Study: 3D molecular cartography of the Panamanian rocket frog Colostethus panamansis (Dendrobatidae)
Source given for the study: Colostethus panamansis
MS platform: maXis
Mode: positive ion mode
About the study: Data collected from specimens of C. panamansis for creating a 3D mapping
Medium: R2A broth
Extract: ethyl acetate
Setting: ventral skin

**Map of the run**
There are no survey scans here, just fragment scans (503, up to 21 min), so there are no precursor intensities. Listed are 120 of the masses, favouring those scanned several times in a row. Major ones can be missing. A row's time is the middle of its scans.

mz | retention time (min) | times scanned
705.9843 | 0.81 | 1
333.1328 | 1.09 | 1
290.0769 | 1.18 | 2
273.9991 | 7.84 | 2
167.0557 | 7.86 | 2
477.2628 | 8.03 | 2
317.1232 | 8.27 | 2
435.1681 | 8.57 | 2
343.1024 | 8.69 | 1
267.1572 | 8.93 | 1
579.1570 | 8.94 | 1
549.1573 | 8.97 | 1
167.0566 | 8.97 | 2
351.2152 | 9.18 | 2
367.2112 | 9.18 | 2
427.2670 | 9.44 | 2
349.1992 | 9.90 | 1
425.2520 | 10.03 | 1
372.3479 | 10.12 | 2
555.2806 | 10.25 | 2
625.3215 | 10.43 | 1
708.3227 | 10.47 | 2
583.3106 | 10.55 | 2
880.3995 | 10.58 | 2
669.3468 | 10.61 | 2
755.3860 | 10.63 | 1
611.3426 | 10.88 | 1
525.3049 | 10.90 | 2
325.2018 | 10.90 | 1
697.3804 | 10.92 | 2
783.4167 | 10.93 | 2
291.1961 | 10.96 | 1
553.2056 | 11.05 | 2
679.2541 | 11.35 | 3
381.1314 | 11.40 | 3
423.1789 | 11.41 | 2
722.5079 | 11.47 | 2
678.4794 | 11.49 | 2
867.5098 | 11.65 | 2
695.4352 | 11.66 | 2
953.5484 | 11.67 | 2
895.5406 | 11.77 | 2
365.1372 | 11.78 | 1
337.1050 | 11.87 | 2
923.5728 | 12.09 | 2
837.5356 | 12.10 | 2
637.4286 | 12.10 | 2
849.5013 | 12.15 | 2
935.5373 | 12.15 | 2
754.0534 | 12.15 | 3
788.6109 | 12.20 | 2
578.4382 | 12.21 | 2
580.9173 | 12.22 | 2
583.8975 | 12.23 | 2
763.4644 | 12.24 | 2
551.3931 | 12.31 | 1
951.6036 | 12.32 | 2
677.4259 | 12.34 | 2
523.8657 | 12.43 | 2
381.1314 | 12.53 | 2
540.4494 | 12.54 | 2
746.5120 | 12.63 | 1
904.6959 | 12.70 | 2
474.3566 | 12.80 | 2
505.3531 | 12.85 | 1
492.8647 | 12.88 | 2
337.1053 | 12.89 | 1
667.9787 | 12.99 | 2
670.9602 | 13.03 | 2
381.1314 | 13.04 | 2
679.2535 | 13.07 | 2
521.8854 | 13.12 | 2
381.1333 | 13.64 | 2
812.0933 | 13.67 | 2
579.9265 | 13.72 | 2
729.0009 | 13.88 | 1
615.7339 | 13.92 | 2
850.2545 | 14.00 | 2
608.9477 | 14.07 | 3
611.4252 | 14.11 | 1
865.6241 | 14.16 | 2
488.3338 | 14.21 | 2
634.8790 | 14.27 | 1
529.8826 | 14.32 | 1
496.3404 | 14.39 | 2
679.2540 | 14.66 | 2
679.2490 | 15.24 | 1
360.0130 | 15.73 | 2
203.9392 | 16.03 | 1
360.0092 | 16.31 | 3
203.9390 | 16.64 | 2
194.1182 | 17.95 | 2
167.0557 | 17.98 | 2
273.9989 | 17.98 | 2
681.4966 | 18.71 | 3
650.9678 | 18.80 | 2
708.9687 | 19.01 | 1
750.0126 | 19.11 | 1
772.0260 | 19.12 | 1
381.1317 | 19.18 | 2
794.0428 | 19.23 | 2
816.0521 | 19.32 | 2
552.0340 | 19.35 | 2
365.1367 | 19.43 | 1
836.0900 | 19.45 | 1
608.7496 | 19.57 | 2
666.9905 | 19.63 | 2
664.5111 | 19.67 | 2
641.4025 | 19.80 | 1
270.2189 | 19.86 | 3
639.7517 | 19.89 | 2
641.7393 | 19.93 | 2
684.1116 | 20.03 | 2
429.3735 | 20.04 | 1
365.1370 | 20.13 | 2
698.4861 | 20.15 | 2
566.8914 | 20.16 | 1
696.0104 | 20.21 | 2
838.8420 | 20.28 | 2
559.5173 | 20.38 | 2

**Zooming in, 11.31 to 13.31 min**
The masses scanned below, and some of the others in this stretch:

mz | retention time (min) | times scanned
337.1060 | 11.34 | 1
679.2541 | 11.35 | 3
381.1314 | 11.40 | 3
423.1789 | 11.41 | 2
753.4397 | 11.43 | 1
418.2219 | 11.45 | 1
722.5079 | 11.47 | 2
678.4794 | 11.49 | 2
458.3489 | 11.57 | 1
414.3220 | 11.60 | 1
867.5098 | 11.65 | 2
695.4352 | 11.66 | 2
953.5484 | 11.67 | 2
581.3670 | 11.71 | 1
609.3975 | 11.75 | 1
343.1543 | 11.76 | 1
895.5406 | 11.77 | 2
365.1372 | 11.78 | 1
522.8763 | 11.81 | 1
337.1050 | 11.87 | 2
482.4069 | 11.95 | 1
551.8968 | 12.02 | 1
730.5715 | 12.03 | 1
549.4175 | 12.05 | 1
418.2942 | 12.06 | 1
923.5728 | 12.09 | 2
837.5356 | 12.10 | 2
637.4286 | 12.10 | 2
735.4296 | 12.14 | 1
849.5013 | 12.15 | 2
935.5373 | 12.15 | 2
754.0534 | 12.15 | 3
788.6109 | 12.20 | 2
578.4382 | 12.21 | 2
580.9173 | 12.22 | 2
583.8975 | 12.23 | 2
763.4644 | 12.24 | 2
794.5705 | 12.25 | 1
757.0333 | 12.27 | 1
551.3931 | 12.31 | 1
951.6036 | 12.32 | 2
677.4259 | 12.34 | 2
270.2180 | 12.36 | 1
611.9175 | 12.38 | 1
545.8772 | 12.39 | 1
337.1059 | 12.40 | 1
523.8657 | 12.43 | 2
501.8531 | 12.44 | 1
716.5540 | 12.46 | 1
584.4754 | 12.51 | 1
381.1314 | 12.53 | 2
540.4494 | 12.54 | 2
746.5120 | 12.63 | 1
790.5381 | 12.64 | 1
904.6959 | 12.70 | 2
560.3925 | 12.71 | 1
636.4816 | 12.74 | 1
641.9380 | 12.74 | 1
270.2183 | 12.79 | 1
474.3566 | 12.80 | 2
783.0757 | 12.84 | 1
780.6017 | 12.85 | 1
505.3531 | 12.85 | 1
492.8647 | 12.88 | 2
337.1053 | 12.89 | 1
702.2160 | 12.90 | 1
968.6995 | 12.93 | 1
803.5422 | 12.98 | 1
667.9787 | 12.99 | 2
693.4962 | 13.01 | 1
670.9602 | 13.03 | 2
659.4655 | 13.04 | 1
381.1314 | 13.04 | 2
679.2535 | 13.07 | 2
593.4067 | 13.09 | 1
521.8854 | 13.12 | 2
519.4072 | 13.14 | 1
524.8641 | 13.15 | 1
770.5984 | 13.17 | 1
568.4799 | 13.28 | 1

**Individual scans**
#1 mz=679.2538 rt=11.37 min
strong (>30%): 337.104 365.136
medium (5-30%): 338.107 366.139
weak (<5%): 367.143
Tentative formulas, best first: C40H39O10+ 0.14. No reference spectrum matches.

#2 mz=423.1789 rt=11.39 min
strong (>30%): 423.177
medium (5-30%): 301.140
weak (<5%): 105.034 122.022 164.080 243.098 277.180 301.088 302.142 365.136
C23H28NaO6+; most likely C23H28O6 as [M+Na]+. No structure assigned. Confidence 0.90.
Peak formulas, by exact mass: 423.177 = C23H28NaO6+ (precursor) | 243.098 = C13H16NaO3+ loss of C10H12O3 | 105.034 = C7H5O+
Candidates for C23H28O6 [M+Na]+, with the chance of each: 28% 2-[2-(2-benzoyloxypropoxy)propoxy]propyl benzoate, CC(COC(=O)c1ccccc1)OCC(C)OCC(C)OC(=O)c1ccccc1 | 5% [1-benzoyloxy-1-hydroxy-2-(1-hydroxypropyl)hexyl] benzoate, CCCCC(C(O)CC)C(O)(OC(=O)c1ccccc1)OC(=O)c1ccccc1 | 5% (1-benzoyloxy-4-ethyl-3,5-dihydroxyheptyl) benzoate, CCC(O)C(CC)C(O)CC(OC(=O)c1ccccc1)OC(=O)c1ccccc1 | 5% 3-[3-(3-benzoyloxypropoxy)propoxy]propyl benzoate, O=C(OCCCOCCCOCCCOC(=O)c1ccccc1)c1ccccc1 | 4% (1-benzoyloxy-3,5-dihydroxy-2,4-dimethylheptyl) benzoate, CCC(O)C(C)C(O)C(C)C(OC(=O)c1ccccc1)OC(=O)c1ccccc1 | 53% other

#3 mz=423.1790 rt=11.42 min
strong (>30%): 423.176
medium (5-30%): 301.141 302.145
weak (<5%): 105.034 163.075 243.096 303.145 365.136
C23H28NaO6+; most likely C23H28O6 as [M+Na]+. No structure assigned. Confidence 0.92. Class: Benzene and substituted derivatives.
Peak formulas, by exact mass: 423.176 = C23H28NaO6+ (precursor) | 105.034 = C7H5O+
Candidates for C23H28O6 [M+Na]+, with the chance of each: 28% 2-[2-(2-benzoyloxypropoxy)propoxy]propyl benzoate, CC(COC(=O)c1ccccc1)OCC(C)OCC(C)OC(=O)c1ccccc1 | 5% [1-benzoyloxy-1-hydroxy-2-(1-hydroxypropyl)hexyl] benzoate, CCCCC(C(O)CC)C(O)(OC(=O)c1ccccc1)OC(=O)c1ccccc1 | 5% (1-benzoyloxy-4-ethyl-3,5-dihydroxyheptyl) benzoate, CCC(O)C(CC)C(O)CC(OC(=O)c1ccccc1)OC(=O)c1ccccc1 | 5% 3-[3-(3-benzoyloxypropoxy)propoxy]propyl benzoate, O=C(OCCCOCCCOCCCOC(=O)c1ccccc1)c1ccccc1 | 4% (1-benzoyloxy-3,5-dihydroxy-2,4-dimethylheptyl) benzoate, CCC(O)C(C)C(O)C(C)C(OC(=O)c1ccccc1)OC(=O)c1ccccc1 | 53% other

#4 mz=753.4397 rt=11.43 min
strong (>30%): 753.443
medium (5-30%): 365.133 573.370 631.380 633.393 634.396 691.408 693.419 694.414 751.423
Mass differences fit C2H4O2 to 693.419, C6H12O6 to 573.370. No formula scored well. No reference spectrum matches.

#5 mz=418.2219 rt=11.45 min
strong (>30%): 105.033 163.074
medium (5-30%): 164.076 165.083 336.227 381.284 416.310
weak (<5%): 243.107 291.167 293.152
Appears at about the same time as scan 2, and together they fit one molecule, C23H28O6, as [M+Na]+ there and [M+NH4]+ here. The ion is then C23H32NO6+.
Peak formulas, by exact mass: 293.152 = C20H21O2+ | 163.074 = C10H11O2+ | 105.033 = C7H5O+

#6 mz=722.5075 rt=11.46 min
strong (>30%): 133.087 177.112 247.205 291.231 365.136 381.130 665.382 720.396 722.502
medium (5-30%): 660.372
C37H72NO12+; most likely C37H68O12 as [M+NH4]+. No structure assigned.

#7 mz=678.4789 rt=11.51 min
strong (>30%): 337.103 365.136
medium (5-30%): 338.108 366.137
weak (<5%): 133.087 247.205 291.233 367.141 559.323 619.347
Tentative composition C35H68NO11+. This scan alone may not settle the call.

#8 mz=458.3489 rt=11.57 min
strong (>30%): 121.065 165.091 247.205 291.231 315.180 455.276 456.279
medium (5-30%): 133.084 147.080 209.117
C25H48NO6+; most likely C25H44O6 as [M+NH4]+. No structure assigned. Confidence 0.92.
Peak formulas, by exact mass: 315.180 = C16H27O6+ loss of C9H21N | 247.205 = C17H27O+ | 209.117 = C12H17O3+ | 165.091 = C10H13O2+ | 147.080 = C10H11O+ | 121.065 = C8H9O+
Candidates for C25H44O6 [M+NH4]+, with the chance of each: 21% CCCCCCC(C)(C)c1ccc(OCCOCCOCCOCCOCCO)cc1 | 11% CCCCCCCCCc1ccc(OCCOCCOCCOCCOCCO)cc1 | 68% other

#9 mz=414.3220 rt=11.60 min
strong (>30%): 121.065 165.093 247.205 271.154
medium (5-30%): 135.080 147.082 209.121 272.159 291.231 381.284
Tentative composition C23H44NO5+. Confidence 0.84.
Peak formulas, by exact mass: 271.154 = C14H23O5+ loss of C9H21N | 165.093 = C10H13O2+ | 147.082 = C10H11O+ | 135.080 = C9H11O+ | 121.065 = C8H9O+

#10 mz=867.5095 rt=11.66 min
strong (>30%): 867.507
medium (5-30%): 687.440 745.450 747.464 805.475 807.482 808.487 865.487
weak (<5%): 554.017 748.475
Mass differences fit C2H4O2 to 807.482, C6H12O6 to 687.440. No formula scored well. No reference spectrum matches.

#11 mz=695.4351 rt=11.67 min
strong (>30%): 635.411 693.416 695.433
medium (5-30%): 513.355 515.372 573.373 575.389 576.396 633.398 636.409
Mass differences fit C2H4O2 to 635.411, C6H12O6 to 515.372. No formula scored well. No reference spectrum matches.

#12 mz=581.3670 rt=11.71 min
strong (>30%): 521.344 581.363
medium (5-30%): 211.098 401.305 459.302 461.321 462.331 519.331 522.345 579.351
Mass differences fit C2H4O2 to 521.344, C6H12O6 to 401.305. No formula scored well. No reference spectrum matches.

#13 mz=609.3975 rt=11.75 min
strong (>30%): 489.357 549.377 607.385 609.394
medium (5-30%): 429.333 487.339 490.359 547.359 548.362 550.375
Tentative composition C32H58NaO9+. Confidence 0.53.
Peak formulas, by exact mass: 609.394 = C32H58NaO9+ (precursor) | 549.377 = C30H54NaO7+ loss of C2H4O2 | 429.333 = C26H46NaO3+ loss of C6H12O6

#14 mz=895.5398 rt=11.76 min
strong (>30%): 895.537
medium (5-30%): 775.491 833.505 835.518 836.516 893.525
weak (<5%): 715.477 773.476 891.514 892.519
Mass differences fit C2H4O2 to 835.518, C6H12O6 to 715.477. No formula scored well. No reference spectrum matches.

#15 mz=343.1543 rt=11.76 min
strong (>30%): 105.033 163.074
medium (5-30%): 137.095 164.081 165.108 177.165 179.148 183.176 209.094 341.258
[M+H]+ of C20H22O5; a weak lead is Di(propylene glycol) dibenzoate, CC(COCC(C)OC(=O)c1ccccc1)OC(=O)c1ccccc1 or something close to it. Confidence 0.58.
Peak formulas, by exact mass: 209.094 = C15H13O+ loss of C5H10O4 | 163.074 = C10H11O2+ loss of C10H12O3 | 137.095 = C9H13O+ | 105.033 = C7H5O+
Candidates for C20H22O5 [M+H]+, with the chance of each: 41% Di(propylene glycol) dibenzoate, CC(COCC(C)OC(=O)c1ccccc1)OC(=O)c1ccccc1 | 23% 2-(2-benzoyloxypropoxy)propyl benzoate, CC(COC(=O)c1ccccc1)OCC(C)OC(=O)c1ccccc1 | 10% 3-(3-benzoyloxypropoxy)propyl benzoate, O=C(OCCCOCCCOC(=O)c1ccccc1)c1ccccc1 | 3% 3-(2-benzoyloxypropoxy)propyl benzoate, CC(COCCCOC(=O)c1ccccc1)OC(=O)c1ccccc1 | 23% other

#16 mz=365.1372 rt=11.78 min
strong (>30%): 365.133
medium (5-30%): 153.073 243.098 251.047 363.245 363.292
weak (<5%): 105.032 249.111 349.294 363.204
Elutes with scan 15, and together they fit one molecule, C20H22O5, as [M+H]+ there and [M+Na]+ here. [M+Na]+ of C20H22O5; a weak lead is Di(propylene glycol) dibenzoate, CC(COCC(C)OC(=O)c1ccccc1)OC(=O)c1ccccc1 or something close to it. Another ion of the same compound would help confirm this. Confidence 0.54.
Peak formulas, by exact mass: 365.133 = C20H22NaO5+ (precursor) | 243.098 = C13H16NaO3+ loss of C7H6O2

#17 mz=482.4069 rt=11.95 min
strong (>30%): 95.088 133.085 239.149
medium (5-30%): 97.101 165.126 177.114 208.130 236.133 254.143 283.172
By mass alone: 97.101 C7H13+. No formula scored well. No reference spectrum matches.

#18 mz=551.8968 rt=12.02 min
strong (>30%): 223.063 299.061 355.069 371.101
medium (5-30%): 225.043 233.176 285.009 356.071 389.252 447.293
Reads as siloxane background ion. Confidence 0.95.

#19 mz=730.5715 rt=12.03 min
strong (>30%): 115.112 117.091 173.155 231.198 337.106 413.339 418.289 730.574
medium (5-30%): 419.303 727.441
Tentative formulas, best first: C41H81NO7P+ 0.24. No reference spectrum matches.

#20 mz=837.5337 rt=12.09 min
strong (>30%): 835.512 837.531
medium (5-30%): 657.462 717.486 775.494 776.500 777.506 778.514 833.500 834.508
Mass differences fit C2H4O2 to 777.506. No formula scored well. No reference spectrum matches.

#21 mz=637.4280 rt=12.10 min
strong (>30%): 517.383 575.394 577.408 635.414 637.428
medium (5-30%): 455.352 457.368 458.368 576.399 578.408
Tentative composition C34H62NaO9+. Confidence 0.69.
Peak formulas, by exact mass: 637.428 = C34H62NaO9+ (precursor) | 577.408 = C32H58NaO7+ loss of C2H4O2 | 457.368 = C28H50NaO3+ loss of C6H12O6 | 455.352 = C28H48NaO3+ loss of C6H14O6

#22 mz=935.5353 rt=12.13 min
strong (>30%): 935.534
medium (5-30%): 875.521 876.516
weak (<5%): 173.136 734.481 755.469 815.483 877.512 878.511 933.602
Mass differences fit C2H4O2 to 875.521, C6H12O6 to 755.469. No formula scored well. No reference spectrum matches.

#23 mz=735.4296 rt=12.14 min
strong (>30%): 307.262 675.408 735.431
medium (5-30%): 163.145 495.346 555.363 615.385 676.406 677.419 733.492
Mass differences fit C2H4O2 to 675.408, C6H12O6 to 555.363. No formula scored well. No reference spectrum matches.

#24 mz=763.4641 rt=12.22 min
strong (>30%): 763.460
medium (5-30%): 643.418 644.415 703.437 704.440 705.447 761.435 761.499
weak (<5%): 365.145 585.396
Mass differences fit C2H4O2 to 703.437. No formula scored well. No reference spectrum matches.

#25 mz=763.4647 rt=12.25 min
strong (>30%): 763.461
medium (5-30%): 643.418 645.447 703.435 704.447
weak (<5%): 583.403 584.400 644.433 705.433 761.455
Mass differences fit C6H12O6 to 583.403. No formula scored well. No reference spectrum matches.

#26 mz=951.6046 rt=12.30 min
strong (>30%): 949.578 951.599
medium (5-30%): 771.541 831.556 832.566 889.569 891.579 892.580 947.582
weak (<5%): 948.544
Mass differences fit C2H4O2 to 891.579, C6H12O6 to 771.541. No formula scored well. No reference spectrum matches.

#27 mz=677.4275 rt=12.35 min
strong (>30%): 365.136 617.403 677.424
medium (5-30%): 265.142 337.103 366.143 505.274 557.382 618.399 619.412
Mass differences fit C2H4O2 to 617.403. No formula scored well. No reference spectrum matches.

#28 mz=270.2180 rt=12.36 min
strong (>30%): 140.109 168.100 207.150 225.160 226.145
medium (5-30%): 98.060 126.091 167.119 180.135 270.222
C14H28N3O2+; most likely C14H27N3O2 as [M+H]+. No structure assigned. Confidence 0.85.
Peak formulas, by exact mass: 225.160 = C12H21N2O2+ loss of C2H7N | 207.150 = C12H19N2O+ | 168.100 = C9H14NO2+ loss of C5H14N2 | 167.119 = C9H15N2O+ loss of C5H13NO | 140.109 = C8H14NO+ loss of C6H14N2O | 126.091 = C7H12NO+ loss of C7H16N2O | 98.060 = C5H8NO+ loss of C9H20N2O

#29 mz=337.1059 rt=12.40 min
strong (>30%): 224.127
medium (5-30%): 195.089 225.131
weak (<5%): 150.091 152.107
Tentative formulas, best first: C12H21N2O7S+ 0.15. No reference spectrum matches.

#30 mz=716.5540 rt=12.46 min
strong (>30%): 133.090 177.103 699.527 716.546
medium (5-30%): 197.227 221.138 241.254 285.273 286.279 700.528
Tentative composition C36H78NO12+. Confidence 0.58.
Peak formulas, by exact mass: 716.546 = C36H78NO12+ (precursor) | 699.527 = C36H75O12+ loss of NH3 | 241.254 = C16H33O+ | 221.138 = C10H21O5+ | 197.227 = C14H29+

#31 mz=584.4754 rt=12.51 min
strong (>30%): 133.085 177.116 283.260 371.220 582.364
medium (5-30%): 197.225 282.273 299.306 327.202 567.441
Tentative composition C30H66NO9+. Confidence 0.75.
Peak formulas, by exact mass: 567.441 = C30H63O9+ loss of NH3 | 327.202 = C14H31O8+ | 283.260 = C18H35O2+ | 197.225 = C14H29+ | 133.085 = C6H13O3+

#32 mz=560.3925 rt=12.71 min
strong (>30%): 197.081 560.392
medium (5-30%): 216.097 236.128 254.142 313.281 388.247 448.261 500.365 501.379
C31H55NNaO6+; most likely C31H55NO6 as [M+Na]+. No structure assigned. Confidence 0.70. Class: Fatty Acyls. This scan alone may not settle the call.
Peak formulas, by exact mass: 560.392 = C31H55NNaO6+ (precursor) | 500.365 = C29H51NNaO4+ loss of C2H4O2 | 388.247 = C21H35NNaO4+ loss of C10H20O2

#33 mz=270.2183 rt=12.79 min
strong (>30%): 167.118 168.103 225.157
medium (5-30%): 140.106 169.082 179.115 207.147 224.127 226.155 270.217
C14H28N3O2+; most likely C14H27N3O2 as [M+H]+. No structure assigned. Confidence 0.85.
Peak formulas, by exact mass: 270.217 = C14H28N3O2+ (precursor) | 226.155 = C11H20N3O2+ loss of C3H8 | 225.157 = C12H21N2O2+ loss of C2H7N | 207.147 = C12H19N2O+ | 168.103 = C9H14NO2+ loss of C5H14N2 | 167.118 = C9H15N2O+ loss of C5H13NO | 140.106 = C8H14NO+ loss of C6H14N2O

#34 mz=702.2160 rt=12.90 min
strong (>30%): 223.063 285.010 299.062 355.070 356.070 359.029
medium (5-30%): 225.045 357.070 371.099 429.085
Reads as siloxane background ion. Confidence 0.95.

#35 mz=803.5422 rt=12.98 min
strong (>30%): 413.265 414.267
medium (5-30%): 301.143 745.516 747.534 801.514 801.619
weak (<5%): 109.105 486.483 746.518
Tentative composition C48H76NaO8+. Confidence 0.58.

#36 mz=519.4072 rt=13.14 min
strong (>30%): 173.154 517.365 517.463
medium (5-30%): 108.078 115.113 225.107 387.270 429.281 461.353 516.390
By mass alone: 115.113 C7H15O+. No formula scored well. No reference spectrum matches.

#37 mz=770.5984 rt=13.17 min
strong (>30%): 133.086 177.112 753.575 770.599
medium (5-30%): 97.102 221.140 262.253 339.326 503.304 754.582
Mass differences fit NH3 to 753.575. By mass alone: 97.102 C7H13+. No formula scored well. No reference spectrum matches.

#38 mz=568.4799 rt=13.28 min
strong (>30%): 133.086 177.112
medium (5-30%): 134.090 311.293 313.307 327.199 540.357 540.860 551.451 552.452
C30H66NO8+; most likely C30H62O8 as [M+NH4]+. No structure assigned. Confidence 0.95.
Peak formulas, by exact mass: 551.451 = C30H63O8+ loss of NH3 | 327.199 = C14H31O8+ | 311.293 = C20H39O2+
Candidates for C30H62O8 [M+NH4]+, with the chance of each: 48% CCCCCCCCCCCCCCCCOCCOCCOCCOCCOCCOCCOCCO | 52% other

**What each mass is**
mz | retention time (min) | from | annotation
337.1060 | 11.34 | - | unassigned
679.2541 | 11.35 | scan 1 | unassigned
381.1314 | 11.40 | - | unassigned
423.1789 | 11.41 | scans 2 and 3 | probably C23H28O6 [M+Na]+
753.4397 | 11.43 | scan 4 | unassigned
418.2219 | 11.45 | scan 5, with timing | probably [M+NH4]+ of the molecule that gives 423.1789 (C23H28O6)
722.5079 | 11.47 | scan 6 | probably C37H68O12 [M+NH4]+
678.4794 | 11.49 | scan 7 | tentatively C35H68NO11+
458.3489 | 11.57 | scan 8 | probably C25H44O6 [M+NH4]+
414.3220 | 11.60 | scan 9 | tentatively C23H44NO5+
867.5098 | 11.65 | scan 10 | unassigned
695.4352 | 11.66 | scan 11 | unassigned
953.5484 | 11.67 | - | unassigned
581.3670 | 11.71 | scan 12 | unassigned
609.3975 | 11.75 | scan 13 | tentatively C32H58NaO9+
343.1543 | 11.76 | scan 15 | tentatively Di(propylene glycol) dibenzoate or an isomer, C20H22O5 [M+H]+, usually a lab contaminant
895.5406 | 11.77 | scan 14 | unassigned
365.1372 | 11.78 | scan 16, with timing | probably [M+Na]+ of the molecule that gives 343.1543 (tentatively Di(propylene glycol) dibenzoate or an isomer), usually a lab contaminant
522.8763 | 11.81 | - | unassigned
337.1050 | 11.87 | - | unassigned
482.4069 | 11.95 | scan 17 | unassigned
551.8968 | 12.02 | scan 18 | probably a siloxane background ion
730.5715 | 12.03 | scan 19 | unassigned
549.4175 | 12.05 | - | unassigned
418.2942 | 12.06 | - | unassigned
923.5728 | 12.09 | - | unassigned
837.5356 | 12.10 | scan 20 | unassigned
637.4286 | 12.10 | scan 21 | tentatively C34H62NaO9+
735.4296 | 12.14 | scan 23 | unassigned
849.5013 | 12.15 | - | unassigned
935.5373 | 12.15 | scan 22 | unassigned
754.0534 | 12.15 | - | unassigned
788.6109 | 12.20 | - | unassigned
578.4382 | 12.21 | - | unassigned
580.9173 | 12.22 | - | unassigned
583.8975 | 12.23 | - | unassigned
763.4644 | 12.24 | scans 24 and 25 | unassigned
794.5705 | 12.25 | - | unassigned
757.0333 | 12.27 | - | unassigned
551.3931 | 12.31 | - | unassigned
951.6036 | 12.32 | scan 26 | unassigned
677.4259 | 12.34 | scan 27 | unassigned
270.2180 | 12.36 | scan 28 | probably C14H27N3O2 [M+H]+
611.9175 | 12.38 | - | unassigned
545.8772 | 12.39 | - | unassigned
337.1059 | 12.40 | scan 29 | unassigned
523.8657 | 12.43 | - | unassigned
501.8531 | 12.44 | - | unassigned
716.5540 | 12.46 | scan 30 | tentatively C36H78NO12+
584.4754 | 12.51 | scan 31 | tentatively C30H66NO9+
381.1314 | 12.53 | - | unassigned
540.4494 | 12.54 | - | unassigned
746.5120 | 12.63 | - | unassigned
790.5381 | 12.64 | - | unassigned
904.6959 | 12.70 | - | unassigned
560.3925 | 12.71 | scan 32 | probably C31H55NO6 [M+Na]+
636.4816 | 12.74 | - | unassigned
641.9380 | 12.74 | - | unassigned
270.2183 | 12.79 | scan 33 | probably C14H27N3O2 [M+H]+
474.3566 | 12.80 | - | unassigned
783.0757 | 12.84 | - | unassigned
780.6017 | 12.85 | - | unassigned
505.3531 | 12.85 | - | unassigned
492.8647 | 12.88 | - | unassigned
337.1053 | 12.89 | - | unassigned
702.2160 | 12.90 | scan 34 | probably a siloxane background ion
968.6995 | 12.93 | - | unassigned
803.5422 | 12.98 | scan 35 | tentatively C48H76NaO8+
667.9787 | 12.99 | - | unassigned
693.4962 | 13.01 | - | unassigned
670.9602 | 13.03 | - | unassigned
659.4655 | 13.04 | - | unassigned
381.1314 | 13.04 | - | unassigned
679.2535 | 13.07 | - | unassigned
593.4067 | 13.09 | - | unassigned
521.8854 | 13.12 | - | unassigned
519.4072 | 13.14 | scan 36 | unassigned
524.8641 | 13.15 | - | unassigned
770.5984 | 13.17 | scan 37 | unassigned
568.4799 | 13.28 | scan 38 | probably C30H62O8 [M+NH4]+

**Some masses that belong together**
- At 11.41 min, 2 masses probably come from one molecule, C23H28O6: 423.1789 [M+Na]+ and 418.2219 [M+NH4]+.
- At 11.76 min, 2 masses probably come from one molecule, tentatively Di(propylene glycol) dibenzoate or an isomer (C20H22O5), usually a lab contaminant: 343.1543 [M+H]+ and 365.1372 [M+Na]+.